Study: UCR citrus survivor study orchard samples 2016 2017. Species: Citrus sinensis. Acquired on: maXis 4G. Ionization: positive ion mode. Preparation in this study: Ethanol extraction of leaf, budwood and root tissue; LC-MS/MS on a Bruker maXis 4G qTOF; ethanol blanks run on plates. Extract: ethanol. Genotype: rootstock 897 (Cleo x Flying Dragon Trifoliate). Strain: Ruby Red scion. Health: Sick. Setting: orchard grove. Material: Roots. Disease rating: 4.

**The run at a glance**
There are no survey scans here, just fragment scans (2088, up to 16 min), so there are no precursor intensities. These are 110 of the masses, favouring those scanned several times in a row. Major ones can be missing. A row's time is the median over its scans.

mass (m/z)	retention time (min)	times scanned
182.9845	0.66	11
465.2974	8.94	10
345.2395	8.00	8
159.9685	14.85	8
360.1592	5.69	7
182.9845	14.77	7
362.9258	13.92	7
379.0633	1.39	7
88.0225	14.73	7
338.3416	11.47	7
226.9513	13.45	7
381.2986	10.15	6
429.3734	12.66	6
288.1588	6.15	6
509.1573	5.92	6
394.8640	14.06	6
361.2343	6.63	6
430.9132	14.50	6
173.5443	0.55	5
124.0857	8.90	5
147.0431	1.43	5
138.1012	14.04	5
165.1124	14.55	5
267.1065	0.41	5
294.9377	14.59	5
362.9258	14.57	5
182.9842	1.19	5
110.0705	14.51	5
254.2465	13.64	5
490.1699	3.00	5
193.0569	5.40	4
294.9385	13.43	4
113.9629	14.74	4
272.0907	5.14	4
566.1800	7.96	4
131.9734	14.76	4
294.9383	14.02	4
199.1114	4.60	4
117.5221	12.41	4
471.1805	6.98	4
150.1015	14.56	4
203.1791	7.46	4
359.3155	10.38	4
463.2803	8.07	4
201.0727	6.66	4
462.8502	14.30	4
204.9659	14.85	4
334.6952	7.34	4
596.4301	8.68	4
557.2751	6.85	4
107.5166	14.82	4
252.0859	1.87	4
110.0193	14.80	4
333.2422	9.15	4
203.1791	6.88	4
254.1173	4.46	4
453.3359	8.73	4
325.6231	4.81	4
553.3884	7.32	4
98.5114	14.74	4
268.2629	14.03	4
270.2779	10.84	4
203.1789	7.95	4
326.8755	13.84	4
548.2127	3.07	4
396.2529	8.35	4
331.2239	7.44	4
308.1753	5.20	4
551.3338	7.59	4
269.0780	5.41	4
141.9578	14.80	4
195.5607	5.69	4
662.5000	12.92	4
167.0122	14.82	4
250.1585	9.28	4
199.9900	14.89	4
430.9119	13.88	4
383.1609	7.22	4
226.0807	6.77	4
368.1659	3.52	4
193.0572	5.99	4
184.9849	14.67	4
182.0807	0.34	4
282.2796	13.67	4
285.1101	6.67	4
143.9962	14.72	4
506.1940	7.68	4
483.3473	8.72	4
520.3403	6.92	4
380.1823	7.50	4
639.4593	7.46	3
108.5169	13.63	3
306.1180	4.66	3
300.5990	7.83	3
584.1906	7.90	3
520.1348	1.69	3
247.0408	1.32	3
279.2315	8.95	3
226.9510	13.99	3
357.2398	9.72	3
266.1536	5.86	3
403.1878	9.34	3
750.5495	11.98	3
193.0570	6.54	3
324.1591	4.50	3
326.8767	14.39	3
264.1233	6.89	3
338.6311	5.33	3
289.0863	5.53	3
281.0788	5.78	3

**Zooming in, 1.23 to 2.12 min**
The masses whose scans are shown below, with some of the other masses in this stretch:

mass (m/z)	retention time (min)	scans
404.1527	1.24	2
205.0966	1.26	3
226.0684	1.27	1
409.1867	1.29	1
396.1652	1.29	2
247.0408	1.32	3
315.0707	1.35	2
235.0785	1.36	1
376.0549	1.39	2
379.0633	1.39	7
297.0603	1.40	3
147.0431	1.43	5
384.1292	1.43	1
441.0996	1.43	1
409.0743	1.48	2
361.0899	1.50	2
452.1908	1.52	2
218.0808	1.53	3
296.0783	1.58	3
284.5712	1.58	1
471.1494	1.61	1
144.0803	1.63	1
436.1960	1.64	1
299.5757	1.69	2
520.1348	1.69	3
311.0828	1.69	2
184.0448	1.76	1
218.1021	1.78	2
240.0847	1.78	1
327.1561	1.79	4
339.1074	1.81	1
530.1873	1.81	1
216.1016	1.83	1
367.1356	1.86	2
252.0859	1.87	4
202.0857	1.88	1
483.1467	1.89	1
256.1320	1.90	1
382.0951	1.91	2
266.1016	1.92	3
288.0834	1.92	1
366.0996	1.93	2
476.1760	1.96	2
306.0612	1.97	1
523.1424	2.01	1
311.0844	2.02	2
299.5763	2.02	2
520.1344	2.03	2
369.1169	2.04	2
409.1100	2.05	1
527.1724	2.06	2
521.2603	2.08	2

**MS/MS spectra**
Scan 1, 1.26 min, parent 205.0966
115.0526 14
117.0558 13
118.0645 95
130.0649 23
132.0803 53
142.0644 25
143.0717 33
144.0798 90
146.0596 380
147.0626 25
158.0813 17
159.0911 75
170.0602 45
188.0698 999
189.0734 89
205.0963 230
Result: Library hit: Tryptophan; C11H12N2O2; [M+H]+; NC(Cc1c[nH]c2ccccc12)C(=O)O. Alternative with the same formula: O=C(O)CNCc1c[nH]c2ccccc12.
Fragment ions:
  205.0963 precursor
  188.0698 C11H10NO2+ (NH3 lost)
  170.0602 C11H8NO+ (H2O + NH3 lost)
  159.0911 C10H11N2+ (CH2O2 lost)
  146.0596 C9H8NO+ (C2H5NO lost)
  144.0798 C10H10N+ (CH3NO2 lost)
  142.0644 C10H8N+ (CH5NO2 lost)
  132.0803 C9H10N+ (C2H3NO2 lost)
  130.0649 C9H8N+ (C2H5NO2 lost)
  118.0645 C8H8N+ (C3H5NO2 lost)

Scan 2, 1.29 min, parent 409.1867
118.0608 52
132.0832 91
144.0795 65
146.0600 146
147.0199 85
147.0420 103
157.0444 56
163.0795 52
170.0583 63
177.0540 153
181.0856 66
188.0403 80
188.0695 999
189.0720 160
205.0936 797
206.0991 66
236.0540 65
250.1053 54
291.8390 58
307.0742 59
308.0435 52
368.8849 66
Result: Elutes with scan 1, and together they fit one molecule, C11H12N2O2, as [M+H]+ there and [2M+H]+ here. So this ion is probably C22H25N4O4+.
Fragment ions:
  205.0936 C6H13N4O4+
  188.0695 C11H10NO2+
  181.0856 C10H13O3+
  177.0540 C10H9O3+
  146.0600 C9H8NO+
  144.0795 C10H10N+
  118.0608 C3H8N3O2+

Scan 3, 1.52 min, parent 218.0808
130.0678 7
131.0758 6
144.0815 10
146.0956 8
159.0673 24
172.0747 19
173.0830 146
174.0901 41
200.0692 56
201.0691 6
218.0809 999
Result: Ion formula C12H12NO3+; adduct and structure open. (p = 1.00).
Fragment ions:
  218.0809 precursor
  200.0692 C12H10NO2+ (H2O lost)
  174.0901 C11H12NO+ (CO2 lost)
  172.0747 C11H10NO+ (CH2O2 lost)
  146.0956 C10H12N+ (C2O3 lost)
  144.0815 C10H10N+ (C2H2O3 lost)

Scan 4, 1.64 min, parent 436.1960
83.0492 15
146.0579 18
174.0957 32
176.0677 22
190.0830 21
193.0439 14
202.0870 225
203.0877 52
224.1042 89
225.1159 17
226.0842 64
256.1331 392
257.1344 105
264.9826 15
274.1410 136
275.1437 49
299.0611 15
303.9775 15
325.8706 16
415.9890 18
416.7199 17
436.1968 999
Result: Likely formula C22H29NO8 ([M+H]+, ion C22H30NO8+). (p = 0.93). Likely class: Quinolines and derivatives.
Fragment ions:
  436.1968 precursor
  256.1331 C16H18NO2+
  226.0842 C14H12NO2+
  202.0870 C12H12NO2+

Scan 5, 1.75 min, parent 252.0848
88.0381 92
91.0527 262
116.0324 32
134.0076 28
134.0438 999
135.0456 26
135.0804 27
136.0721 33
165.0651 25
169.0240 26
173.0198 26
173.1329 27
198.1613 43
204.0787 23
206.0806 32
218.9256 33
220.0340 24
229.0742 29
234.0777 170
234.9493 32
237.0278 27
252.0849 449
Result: Level 3: C12H13NO5 | [M+H]+ | Phenylacetylaspartic acid or isomer | O=C(O)CC(NC(=O)Cc1ccccc1)C(=O)O.
Fragment ions:
  252.0849 precursor
  234.0777 C12H12NO4+ (H2O lost)
  206.0806 C11H12NO3+ (CH2O2 lost)
  134.0438 C4H8NO4+
  91.0527 C7H7+
  88.0381 C3H6NO2+

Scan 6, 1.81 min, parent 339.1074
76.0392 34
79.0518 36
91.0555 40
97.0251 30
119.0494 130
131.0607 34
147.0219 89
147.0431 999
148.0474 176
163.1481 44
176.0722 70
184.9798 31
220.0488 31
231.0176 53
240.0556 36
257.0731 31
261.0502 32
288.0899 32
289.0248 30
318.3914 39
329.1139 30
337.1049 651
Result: Likely formula C16H18O8 ([M+H]+, ion C16H19O8+). (p = 0.93).
Fragment ions:
  147.0431 C9H7O2+
  119.0494 C8H7O+
  91.0555 C7H7+
Structure candidates for C16H18O8 [M+H]+, most likely first:
  O=C(C=Cc1ccc(O)cc1)OC1CC(O)(C(=O)O)CC(O)C1O: 26%
  4-P-Coumaroylquinic acid, O=C(C=Cc1ccc(O)cc1)OC1C(O)CC(O)(C(=O)O)CC1O: 15%
  O=C(C=Cc1ccc(O)cc1)OC1(C(=O)O)CC(O)C(O)C(O)C1: 5%
  O=C(C=Cc1ccc(O)cc1)OC(=O)C1(O)CC(O)C(O)C(O)C1: 4%
  not listed: 50%

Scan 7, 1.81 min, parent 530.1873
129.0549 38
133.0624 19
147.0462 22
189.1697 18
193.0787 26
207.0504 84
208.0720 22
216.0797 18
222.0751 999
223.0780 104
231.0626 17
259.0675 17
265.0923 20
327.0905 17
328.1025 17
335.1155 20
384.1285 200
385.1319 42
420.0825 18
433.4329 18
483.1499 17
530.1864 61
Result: Likely formula C23H31NO13 ([M+H]+, ion C23H32NO13+). (p = 0.75).
Fragment ions:
  530.1864 precursor
  384.1285 C17H22NO9+
  222.0751 C11H12NO4+
  207.0504 C7H11O7+

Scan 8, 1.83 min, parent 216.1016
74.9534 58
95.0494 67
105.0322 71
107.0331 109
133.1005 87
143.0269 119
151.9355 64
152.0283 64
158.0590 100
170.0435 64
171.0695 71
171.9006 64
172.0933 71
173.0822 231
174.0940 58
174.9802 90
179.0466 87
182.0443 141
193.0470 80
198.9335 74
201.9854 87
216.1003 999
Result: Best ion formula, uncertain: C13H14NO2+.

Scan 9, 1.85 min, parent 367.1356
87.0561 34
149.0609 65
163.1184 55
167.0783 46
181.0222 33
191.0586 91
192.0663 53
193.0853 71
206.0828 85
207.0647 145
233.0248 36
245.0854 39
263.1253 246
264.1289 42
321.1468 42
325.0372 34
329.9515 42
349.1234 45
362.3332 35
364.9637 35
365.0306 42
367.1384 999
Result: Best ion formula, uncertain: C16H24NaO8+. A better scan would help confirm this.

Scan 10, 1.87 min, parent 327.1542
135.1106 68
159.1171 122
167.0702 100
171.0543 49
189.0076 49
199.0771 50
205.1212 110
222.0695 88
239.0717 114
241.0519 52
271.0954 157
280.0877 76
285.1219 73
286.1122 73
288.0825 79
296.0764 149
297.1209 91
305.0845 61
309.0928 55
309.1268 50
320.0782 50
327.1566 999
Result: By mass alone: 159.1171 C12H15+. Formula: undetermined. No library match.

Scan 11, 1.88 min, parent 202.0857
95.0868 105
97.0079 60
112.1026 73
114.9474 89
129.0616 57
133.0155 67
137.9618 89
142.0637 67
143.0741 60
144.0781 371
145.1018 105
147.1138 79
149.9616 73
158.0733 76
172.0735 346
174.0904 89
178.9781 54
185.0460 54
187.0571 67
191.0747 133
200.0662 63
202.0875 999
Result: Ion formula C12H12NO2+; adduct and structure open. A better scan would help confirm this.

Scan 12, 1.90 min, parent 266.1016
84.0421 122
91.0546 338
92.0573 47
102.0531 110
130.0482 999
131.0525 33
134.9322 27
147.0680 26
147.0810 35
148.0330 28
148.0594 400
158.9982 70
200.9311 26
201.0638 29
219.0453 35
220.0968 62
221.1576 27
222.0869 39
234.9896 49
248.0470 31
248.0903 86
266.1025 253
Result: Ion formula C13H16NO5+; adduct and structure open. A better scan would help confirm this.

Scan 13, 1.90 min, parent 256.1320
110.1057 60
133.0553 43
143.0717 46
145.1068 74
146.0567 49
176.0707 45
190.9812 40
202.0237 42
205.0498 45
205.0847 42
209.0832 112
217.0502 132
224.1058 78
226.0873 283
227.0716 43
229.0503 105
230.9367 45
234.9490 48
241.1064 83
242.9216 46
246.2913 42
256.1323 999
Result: Ion formula C16H18NO2+; adduct and structure open. A better scan would help confirm this.

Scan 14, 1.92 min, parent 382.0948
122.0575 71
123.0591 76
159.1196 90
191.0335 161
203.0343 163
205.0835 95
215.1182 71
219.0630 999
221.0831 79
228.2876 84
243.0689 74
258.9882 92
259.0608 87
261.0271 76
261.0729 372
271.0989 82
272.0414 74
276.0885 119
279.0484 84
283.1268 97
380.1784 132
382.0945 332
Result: Best ion formula, uncertain: C17H20NO7S+. A better scan would help confirm this. (p = 0.77).
Fragment ions:
  382.0945 precursor
  279.0484 C13H11O7+
  258.9882 C9H7O7S+
  243.0689 C11H15O4S+
  219.0630 C12H11O4+
  203.0343 C11H7O4+
  191.0335 C10H7O4+

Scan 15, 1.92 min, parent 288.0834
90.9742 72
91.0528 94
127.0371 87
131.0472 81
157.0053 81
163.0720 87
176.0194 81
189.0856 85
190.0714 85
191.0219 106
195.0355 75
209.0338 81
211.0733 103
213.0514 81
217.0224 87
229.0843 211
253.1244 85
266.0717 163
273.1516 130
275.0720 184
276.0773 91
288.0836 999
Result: Ion formula C13H15NNaO5+; adduct and structure open. This ion alone may not settle the call.

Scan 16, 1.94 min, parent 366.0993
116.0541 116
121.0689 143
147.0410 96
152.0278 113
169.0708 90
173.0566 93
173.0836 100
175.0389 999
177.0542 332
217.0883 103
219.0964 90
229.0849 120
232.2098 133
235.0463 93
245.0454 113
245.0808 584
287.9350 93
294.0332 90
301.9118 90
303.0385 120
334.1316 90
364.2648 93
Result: Best ion formula, uncertain: C17H20NO6S+. A better scan would help confirm this. (p = 0.82).
Fragment ions:
  245.0808 C14H13O4+
  229.0849 C14H13O3+
  177.0542 C10H9O3+
  175.0389 C10H7O3+
  169.0708 C5H13O6+
  121.0689 C5H13OS+
  116.0541 C5H10NS+

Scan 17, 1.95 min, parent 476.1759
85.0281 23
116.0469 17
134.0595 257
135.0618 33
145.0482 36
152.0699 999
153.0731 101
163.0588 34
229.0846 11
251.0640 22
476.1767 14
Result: Ion formula C20H30NO12+; adduct and structure open. (p = 1.00).
Fragment ions:
  476.1767 precursor
  152.0699 C8H10NO2+
  134.0595 C8H8NO+

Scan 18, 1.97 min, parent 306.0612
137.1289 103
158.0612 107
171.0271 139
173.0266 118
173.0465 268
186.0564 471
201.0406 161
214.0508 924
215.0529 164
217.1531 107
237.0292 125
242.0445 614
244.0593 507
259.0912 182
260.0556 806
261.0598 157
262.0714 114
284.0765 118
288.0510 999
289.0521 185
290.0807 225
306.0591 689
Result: Likely formula C14H11NO7 ([M+H]+, ion C14H12NO7+). (p = 0.83).
Fragment ions:
  306.0591 precursor
  288.0510 C14H10NO6+ (H2O lost)
  262.0714 C13H12NO5+ (CO2 lost)
  260.0556 C13H10NO5+ (CH2O2 lost)
  244.0593 C13H10NO4+ (CH2O3 lost)
  242.0445 C13H8NO4+ (CH2O2 + H2O lost)
  214.0508 C12H8NO3+ (C2H4O4 lost)
  201.0406 C8H9O6+
  171.0271 C7H7O5+
  158.0612 C10H8NO+
Structure candidates for C14H11NO7 [M+H]+, most likely first:
  2-[(8-methoxy-2-oxochromen-3-yl)amino]but-2-enedioic acid, COc1cccc2cc(NC(=CC(=O)O)C(=O)O)c(=O)oc12: 8%
  2-[(6-methoxy-2-oxochromen-3-yl)amino]but-2-enedioic acid, COc1ccc2oc(=O)c(NC(=CC(=O)O)C(=O)O)cc2c1: 3%
  not listed: 89%

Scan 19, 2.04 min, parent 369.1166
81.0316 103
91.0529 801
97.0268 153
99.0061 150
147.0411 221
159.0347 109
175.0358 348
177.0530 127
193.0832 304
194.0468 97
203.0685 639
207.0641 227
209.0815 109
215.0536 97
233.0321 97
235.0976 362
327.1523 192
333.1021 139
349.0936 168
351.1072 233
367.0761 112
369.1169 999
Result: Best ion formula, uncertain: C17H21O9+. (p = 0.53).
Fragment ions:
  369.1169 precursor
  351.1072 C17H19O8+ (H2O lost)
  235.0976 C13H15O4+
  215.0536 C9H11O6+
  209.0815 C11H13O4+
  207.0641 C11H11O4+
  203.0685 C12H11O3+
  177.0530 C10H9O3+
  99.0061 C4H3O3+
  91.0529 C7H7+

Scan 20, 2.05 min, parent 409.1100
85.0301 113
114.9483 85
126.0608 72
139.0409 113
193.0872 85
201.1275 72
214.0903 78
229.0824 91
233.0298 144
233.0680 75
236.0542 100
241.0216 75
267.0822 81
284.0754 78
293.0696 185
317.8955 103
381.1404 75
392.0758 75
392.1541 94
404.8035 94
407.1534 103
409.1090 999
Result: Best ion formula, uncertain: C17H22NaO10+. A better scan would help confirm this.

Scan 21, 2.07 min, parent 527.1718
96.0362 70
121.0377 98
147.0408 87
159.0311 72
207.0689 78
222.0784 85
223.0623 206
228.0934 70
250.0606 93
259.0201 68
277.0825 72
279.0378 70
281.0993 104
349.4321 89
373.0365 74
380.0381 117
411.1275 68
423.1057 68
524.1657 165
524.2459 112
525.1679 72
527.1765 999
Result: Ion formula C22H32NaO13+; adduct and structure open. This ion alone may not settle the call.

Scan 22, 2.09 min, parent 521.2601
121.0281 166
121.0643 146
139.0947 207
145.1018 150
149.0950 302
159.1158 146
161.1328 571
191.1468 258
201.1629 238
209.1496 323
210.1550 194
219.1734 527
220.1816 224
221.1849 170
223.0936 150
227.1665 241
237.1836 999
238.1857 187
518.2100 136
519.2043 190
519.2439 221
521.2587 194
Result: Best ion formula, uncertain: C24H41O12+. (p = 0.59).
Fragment ions:
  521.2587 precursor
  237.1836 C15H25O2+
  219.1734 C15H23O+
  201.1629 C15H21+
  161.1328 C12H17+
  159.1158 C12H15+
  149.0950 C10H13O+
  145.1018 C11H13+
  121.0643 C8H9O+
  121.0281 C7H5O2+
Structure candidates for C24H40O12 [M+H]+, most likely first:
  CC1=CC(=O)CC(C)(C)C1(O)CCC(C)OC1OC(COC2OC(CO)C(O)C2O)C(O)C(O)C1O: 10%
  not listed: 90%

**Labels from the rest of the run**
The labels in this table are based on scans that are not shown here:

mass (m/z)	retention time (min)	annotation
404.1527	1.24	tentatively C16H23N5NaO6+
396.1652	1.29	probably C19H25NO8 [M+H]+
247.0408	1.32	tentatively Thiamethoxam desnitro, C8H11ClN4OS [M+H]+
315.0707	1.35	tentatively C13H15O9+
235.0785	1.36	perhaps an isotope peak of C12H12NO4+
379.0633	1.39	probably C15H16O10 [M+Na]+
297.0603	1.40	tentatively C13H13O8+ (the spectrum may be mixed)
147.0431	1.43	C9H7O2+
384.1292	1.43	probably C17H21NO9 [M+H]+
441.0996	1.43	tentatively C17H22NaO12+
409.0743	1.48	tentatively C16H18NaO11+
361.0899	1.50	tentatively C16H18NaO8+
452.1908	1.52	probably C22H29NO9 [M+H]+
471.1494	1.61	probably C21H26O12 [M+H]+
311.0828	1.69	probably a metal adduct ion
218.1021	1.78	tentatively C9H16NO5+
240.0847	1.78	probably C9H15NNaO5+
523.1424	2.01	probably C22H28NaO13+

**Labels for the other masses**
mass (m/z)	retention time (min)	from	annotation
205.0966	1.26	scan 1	putatively Tryptophan or an isomer, C11H12N2O2 [M+H]+
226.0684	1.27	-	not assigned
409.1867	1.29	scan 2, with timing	probably [2M+H]+ of the molecule that gives 205.0966 (putatively Tryptophan or an isomer)
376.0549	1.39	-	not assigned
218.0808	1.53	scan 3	C12H12NO3+
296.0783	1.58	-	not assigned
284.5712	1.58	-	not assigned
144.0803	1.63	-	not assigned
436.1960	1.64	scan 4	probably C22H29NO8 [M+H]+
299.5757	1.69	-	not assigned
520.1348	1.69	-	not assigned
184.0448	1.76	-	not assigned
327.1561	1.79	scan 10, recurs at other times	not assigned (perhaps background, or a peak's tail)
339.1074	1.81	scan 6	probably C16H18O8 [M+H]+
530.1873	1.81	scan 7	probably C23H31NO13 [M+H]+
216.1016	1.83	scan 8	tentatively C13H14NO2+
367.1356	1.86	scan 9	tentatively C16H24NaO8+
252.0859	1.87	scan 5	tentatively Phenylacetylaspartic acid or an isomer, C12H13NO5 [M+H]+
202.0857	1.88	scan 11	probably C12H12NO2+
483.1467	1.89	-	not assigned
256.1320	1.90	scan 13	probably C16H18NO2+
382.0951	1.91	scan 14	tentatively C17H20NO7S+
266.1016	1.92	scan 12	probably C13H16NO5+
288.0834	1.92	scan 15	probably C13H15NNaO5+
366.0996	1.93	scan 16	tentatively C17H20NO6S+
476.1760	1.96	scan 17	C20H30NO12+
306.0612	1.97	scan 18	probably C14H11NO7 [M+H]+
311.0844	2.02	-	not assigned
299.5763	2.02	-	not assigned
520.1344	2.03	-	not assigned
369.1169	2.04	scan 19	tentatively C17H21O9+
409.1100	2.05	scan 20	tentatively C17H22NaO10+
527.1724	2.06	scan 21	probably C22H32NaO13+
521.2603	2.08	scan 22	tentatively C24H41O12+

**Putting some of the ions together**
- At 1.26 min, 2 masses probably come from one molecule, putatively Tryptophan or an isomer (C11H12N2O2): 205.0966 [M+H]+ and 409.1867 [2M+H]+.